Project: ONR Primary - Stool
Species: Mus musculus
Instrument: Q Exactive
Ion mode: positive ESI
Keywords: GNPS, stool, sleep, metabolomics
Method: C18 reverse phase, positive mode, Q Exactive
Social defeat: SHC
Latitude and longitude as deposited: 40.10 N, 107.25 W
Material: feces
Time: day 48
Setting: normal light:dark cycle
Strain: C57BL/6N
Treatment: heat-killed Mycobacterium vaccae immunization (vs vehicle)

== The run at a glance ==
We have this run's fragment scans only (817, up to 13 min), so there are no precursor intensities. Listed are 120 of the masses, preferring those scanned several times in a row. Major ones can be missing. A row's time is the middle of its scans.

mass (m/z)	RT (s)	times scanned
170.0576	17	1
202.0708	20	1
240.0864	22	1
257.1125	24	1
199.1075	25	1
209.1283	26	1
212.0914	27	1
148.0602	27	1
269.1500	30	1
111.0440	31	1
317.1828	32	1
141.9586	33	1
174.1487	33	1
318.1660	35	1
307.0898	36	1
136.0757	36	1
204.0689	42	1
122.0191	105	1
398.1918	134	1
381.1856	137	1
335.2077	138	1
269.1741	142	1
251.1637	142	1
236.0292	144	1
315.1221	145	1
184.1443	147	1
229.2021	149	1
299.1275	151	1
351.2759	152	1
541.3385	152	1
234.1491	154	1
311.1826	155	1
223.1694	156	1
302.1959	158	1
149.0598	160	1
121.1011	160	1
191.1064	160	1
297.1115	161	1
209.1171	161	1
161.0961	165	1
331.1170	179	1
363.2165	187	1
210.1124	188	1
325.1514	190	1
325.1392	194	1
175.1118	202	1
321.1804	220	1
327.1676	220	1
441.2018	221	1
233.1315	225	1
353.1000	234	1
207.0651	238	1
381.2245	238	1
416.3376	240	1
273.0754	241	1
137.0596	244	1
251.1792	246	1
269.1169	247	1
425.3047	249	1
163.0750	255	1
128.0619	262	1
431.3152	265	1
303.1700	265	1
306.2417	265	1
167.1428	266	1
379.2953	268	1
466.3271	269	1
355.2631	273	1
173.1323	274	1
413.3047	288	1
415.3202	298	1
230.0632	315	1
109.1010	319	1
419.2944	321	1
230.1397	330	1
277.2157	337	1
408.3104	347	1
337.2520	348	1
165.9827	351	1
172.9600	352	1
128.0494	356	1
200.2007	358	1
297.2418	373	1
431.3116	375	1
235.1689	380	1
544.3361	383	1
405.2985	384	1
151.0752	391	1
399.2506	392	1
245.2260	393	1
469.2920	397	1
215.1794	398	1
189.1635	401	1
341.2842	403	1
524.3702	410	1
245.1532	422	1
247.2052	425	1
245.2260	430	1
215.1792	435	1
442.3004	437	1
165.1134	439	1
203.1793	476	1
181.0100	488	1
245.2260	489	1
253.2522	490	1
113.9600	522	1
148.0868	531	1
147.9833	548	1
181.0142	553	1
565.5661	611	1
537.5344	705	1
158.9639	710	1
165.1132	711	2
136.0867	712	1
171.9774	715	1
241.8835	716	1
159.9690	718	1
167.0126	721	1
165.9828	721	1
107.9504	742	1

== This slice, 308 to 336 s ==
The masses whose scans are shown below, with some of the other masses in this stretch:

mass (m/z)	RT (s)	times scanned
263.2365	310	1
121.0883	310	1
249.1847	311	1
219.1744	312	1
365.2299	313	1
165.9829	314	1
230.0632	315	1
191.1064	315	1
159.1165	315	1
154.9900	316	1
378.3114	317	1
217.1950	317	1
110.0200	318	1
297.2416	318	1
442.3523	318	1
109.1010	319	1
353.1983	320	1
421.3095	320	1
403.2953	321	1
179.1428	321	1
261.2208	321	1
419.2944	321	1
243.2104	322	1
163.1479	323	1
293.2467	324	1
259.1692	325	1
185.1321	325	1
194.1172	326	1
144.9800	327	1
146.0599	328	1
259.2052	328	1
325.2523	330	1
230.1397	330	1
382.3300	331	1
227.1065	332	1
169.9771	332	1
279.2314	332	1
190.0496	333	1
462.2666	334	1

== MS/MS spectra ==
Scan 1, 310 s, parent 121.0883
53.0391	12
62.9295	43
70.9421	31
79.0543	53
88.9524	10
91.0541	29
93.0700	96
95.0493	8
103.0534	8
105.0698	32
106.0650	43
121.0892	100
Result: By mass alone: 106.0650 C7H8N+, 105.0698 C8H9+, 93.0700 C7H9+, 91.0541 C7H7+, 79.0543 C6H7+, 53.0391 C4H5+.

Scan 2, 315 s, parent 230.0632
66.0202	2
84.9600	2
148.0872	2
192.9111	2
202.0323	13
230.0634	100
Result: The ion is C13H12NOS+. A better scan would help confirm this.
Ranked candidates for C13H11NOS [M+H]+:
- CCN1C(=O)c2cccc3c(S)ccc1c23 (in silico): 12%
- other: 88%
Annotated peaks:
- 202.0323 C11H8NOS+ loss of C2H4
- 230.0634 precursor

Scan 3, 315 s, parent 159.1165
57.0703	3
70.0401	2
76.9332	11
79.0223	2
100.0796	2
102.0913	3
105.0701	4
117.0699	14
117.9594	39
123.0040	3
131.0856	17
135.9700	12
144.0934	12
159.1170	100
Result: The ion is C12H15+. A better scan would help confirm this.

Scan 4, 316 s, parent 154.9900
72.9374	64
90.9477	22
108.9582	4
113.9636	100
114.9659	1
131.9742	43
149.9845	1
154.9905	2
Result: Likely inorganic or metal-containing ion.

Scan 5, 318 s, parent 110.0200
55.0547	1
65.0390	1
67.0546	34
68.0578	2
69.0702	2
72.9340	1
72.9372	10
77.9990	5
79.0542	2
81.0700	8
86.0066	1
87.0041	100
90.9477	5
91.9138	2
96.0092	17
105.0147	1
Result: Likely inorganic or metal-containing ion. A better scan would help confirm this.

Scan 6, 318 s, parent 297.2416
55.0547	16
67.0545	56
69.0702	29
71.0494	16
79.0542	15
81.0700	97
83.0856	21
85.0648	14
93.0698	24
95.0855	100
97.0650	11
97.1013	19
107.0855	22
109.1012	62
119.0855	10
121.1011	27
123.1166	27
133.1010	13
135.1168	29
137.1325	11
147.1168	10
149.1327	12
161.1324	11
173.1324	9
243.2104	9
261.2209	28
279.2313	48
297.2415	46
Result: A weak lead: FA 18:1;O2, C18H34O4, [M+H-H2O]+.
Annotated peaks:
- 55.0547 C4H7+
- 67.0545 C5H7+
- 69.0702 C5H9+
- 71.0494 C4H7O+
- 79.0542 C6H7+
- 81.0700 C6H9+
- 83.0856 C6H11+
- 85.0648 C5H9O+
- 93.0698 C7H9+
- 95.0855 C7H11+
- 97.0650 C6H9O+
- 97.1013 C7H13+
- 107.0855 C8H11+
- 109.1012 C8H13+
- 119.0855 C9H11+
- 121.1011 C9H13+
- 123.1166 C9H15+
- 133.1010 C10H13+
- 135.1168 C10H15+
- 137.1325 C10H17+
- 147.1168 C11H15+
- 149.1327 C11H17+
- 161.1324 C12H17+
- 243.2104 C18H27+ loss of 3 H2O
- 261.2209 C18H29O+ loss of 2 H2O
- 279.2313 C18H31O2+ loss of H2O
- 297.2415 precursor

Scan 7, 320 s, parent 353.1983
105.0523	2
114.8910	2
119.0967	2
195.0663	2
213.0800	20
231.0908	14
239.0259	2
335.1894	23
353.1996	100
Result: Likely metal adduct ion.

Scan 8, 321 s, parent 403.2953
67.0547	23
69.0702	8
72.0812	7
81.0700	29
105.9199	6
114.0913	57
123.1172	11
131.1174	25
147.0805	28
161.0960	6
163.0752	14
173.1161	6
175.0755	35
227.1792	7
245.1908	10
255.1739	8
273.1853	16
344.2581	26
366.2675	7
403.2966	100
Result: Tentative composition C24H39N2O3+.
Annotated peaks:
- 67.0547 C5H7+
- 69.0702 C5H9+
- 72.0812 C4H10N+
- 81.0700 C6H9+
- 114.0913 C6H12NO+
- 123.1172 C9H15+
- 131.1174 C6H15N2O+
- 147.0805 C10H11O+
- 161.0960 C11H13O+
- 163.0752 C10H11O2+
- 175.0755 C11H11O2+
- 227.1792 C17H23+
- 245.1908 C17H25O+
- 255.1739 C18H23O+
- 273.1853 C18H25O2+
- 344.2581 C22H34NO2+ loss of C2H5NO
- 366.2675 C24H34N2O+•
- 403.2966 precursor

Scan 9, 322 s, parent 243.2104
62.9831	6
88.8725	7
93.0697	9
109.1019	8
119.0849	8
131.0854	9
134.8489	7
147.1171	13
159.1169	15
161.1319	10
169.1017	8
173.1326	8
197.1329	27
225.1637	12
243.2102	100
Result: Tentative composition C18H27+.
Annotated peaks:
- 93.0697 C7H9+
- 109.1019 C8H13+
- 119.0849 C9H11+
- 131.0854 C10H11+
- 147.1171 C11H15+ loss of C7H12
- 159.1169 C12H15+ loss of C6H12
- 161.1319 C12H17+ loss of C6H10
- 173.1326 C13H17+ loss of C5H10
- 243.2102 precursor

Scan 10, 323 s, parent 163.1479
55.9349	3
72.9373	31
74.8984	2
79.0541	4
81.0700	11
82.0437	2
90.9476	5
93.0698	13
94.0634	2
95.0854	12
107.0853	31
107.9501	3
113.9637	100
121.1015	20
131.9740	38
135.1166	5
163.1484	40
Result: The ion is C12H19+. A better scan would help confirm this. Some main peaks are unassigned, so the spectrum may be mixed.

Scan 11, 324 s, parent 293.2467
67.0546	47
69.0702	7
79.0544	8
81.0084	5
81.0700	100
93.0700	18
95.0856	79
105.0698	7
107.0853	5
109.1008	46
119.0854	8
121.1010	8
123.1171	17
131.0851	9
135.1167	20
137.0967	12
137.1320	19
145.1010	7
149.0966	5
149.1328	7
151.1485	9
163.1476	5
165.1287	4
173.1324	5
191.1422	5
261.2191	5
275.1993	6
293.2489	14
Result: A weak lead: FA 18:3 methyl ester, C19H32O2, [M+H]+.
Annotated peaks:
- 67.0546 C5H7+
- 69.0702 C5H9+
- 79.0544 C6H7+
- 81.0700 C6H9+
- 93.0700 C7H9+
- 95.0856 C7H11+
- 105.0698 C8H9+
- 107.0853 C8H11+
- 109.1008 C8H13+
- 119.0854 C9H11+
- 121.1010 C9H13+
- 123.1171 C9H15+
- 131.0851 C10H11+
- 135.1167 C10H15+
- 137.0967 C9H13O+
- 137.1320 C10H17+
- 145.1010 C11H13+
- 149.0966 C10H13O+
- 149.1328 C11H17+
- 151.1485 C11H19+
- 163.1476 C12H19+
- 191.1422 C13H19O+
- 293.2489 precursor

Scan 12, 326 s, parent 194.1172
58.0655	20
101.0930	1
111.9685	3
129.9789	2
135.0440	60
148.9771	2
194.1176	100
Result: Tentatively (4-carboxyphenyl)methyl-trimethylazanium, C[N+](C)(C)Cc1ccc(C(=O)O)cc1 (C11H16NO2, [M]+).
Ranked candidates for C11H16NO2 [M]+:
- (4-carboxyphenyl)methyl-trimethylazanium, C[N+](C)(C)Cc1ccc(C(=O)O)cc1: 58%
- (3-carboxyphenyl)methyl-trimethylazanium, C[N+](C)(C)Cc1cccc(C(=O)O)c1: 6%
- other: 36%
Annotated peaks:
- 58.0655 C3H8N+
- 135.0440 C8H7O2+ loss of C3H9N
- 194.1176 precursor

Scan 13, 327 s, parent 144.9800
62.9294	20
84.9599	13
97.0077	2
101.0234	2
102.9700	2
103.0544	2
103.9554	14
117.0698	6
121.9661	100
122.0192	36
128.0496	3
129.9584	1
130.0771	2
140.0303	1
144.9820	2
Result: Likely inorganic or metal-containing ion.

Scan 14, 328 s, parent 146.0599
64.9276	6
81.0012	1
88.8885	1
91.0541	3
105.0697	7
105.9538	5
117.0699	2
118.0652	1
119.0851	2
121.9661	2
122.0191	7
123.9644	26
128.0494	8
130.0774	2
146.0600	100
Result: The ion is C9H8NO+.

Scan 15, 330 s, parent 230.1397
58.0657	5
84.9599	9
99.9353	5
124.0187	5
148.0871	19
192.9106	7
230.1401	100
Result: Tentative composition C12H16N5+. A better scan would help confirm this.
Annotated peaks:
- 58.0657 C3H8N+
- 148.0871 C8H10N3+ loss of C4H6N2
- 230.1401 precursor

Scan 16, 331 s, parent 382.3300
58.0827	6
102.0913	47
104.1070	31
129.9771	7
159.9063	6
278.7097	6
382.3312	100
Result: Tentative composition C23H44NO3+. A better scan would help confirm this.
Annotated peaks:
- 102.0913 C5H12NO+
- 104.1070 C5H14NO+
- 382.3312 precursor

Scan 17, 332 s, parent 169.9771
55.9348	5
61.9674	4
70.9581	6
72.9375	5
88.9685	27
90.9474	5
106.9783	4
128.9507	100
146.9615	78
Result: Likely inorganic or metal-containing ion.

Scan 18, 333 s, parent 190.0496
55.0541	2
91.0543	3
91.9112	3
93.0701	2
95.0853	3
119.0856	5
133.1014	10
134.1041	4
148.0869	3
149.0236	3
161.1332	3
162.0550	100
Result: Tentatively Kynurenic acid, O=C(O)c1cc(=O)c2ccccc2[nH]1 (C10H7NO3, [M+H]+).
Ranked candidates for C10H7NO3 [M+H]+:
- Kynurenic acid, O=C(O)c1cc(=O)c2ccccc2[nH]1: 55%
- other: 45%
Annotated peaks:
- 162.0550 C9H8NO2+ loss of CO

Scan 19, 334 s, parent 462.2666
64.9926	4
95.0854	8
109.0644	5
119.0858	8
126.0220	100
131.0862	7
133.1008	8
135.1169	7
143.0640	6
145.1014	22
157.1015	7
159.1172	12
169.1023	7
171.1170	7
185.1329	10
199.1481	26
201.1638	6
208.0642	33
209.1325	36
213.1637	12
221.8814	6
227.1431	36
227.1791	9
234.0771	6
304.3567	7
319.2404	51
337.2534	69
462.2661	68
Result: Tentative composition C26H40NO4S+.
Annotated peaks:
- 95.0854 C7H11+
- 109.0644 C7H9O+
- 119.0858 C9H11+
- 126.0220 C2H8NO3S+
- 131.0862 C10H11+
- 133.1008 C10H13+
- 135.1169 C10H15+
- 145.1014 C11H13+
- 157.1015 C12H13+
- 159.1172 C12H15+
- 171.1170 C13H15+
- 185.1329 C14H17+
- 199.1481 C15H19+
- 201.1638 C15H21+
- 208.0642 C7H14NO4S+
- 209.1325 C16H17+
- 213.1637 C16H21+
- 227.1431 C16H19O+
- 227.1791 C17H23+
- 337.2534 C24H33O+
- 462.2661 precursor

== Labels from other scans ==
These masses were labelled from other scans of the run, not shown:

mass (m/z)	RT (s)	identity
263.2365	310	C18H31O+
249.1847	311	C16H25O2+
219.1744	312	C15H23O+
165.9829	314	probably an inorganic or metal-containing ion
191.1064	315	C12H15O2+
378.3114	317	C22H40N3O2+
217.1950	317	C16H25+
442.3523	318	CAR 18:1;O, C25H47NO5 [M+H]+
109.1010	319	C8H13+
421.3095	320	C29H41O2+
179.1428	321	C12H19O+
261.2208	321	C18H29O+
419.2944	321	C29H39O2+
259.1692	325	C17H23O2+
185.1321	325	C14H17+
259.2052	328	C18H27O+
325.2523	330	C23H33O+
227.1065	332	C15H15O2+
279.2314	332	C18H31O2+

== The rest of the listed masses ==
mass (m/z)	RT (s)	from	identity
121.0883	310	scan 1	unknown
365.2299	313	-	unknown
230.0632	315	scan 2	probably C13H12NOS+
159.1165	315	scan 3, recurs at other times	probably C12H15+ (perhaps background, or a peak's tail)
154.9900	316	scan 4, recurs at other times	probably an inorganic or metal-containing ion (perhaps background, or a peak's tail)
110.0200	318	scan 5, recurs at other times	probably an inorganic or metal-containing ion (perhaps background, or a peak's tail)
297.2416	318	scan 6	tentatively FA 18:1;O2, C18H34O4 [M+H-H2O]+
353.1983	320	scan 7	probably a metal adduct ion
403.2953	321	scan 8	tentatively C24H39N2O3+
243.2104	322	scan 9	tentatively C18H27+
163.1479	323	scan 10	probably C12H19+ (the spectrum may be mixed)
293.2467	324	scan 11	tentatively FA 18:3 methyl ester, C19H32O2 [M+H]+
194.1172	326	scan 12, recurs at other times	tentatively (4-carboxyphenyl)methyl-trimethylazanium, C11H16NO2 [M]+, usually a lab contaminant (perhaps background, or a peak's tail)
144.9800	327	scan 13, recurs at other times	probably an inorganic or metal-containing ion (perhaps background, or a peak's tail)
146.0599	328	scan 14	probably C9H8NO+
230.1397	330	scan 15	tentatively C12H16N5+
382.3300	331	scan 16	tentatively C23H44NO3+
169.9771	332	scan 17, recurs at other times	probably an inorganic or metal-containing ion (perhaps background, or a peak's tail)
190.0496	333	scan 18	tentatively Kynurenic acid, C10H7NO3 [M+H]+
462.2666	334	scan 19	tentatively C26H40NO4S+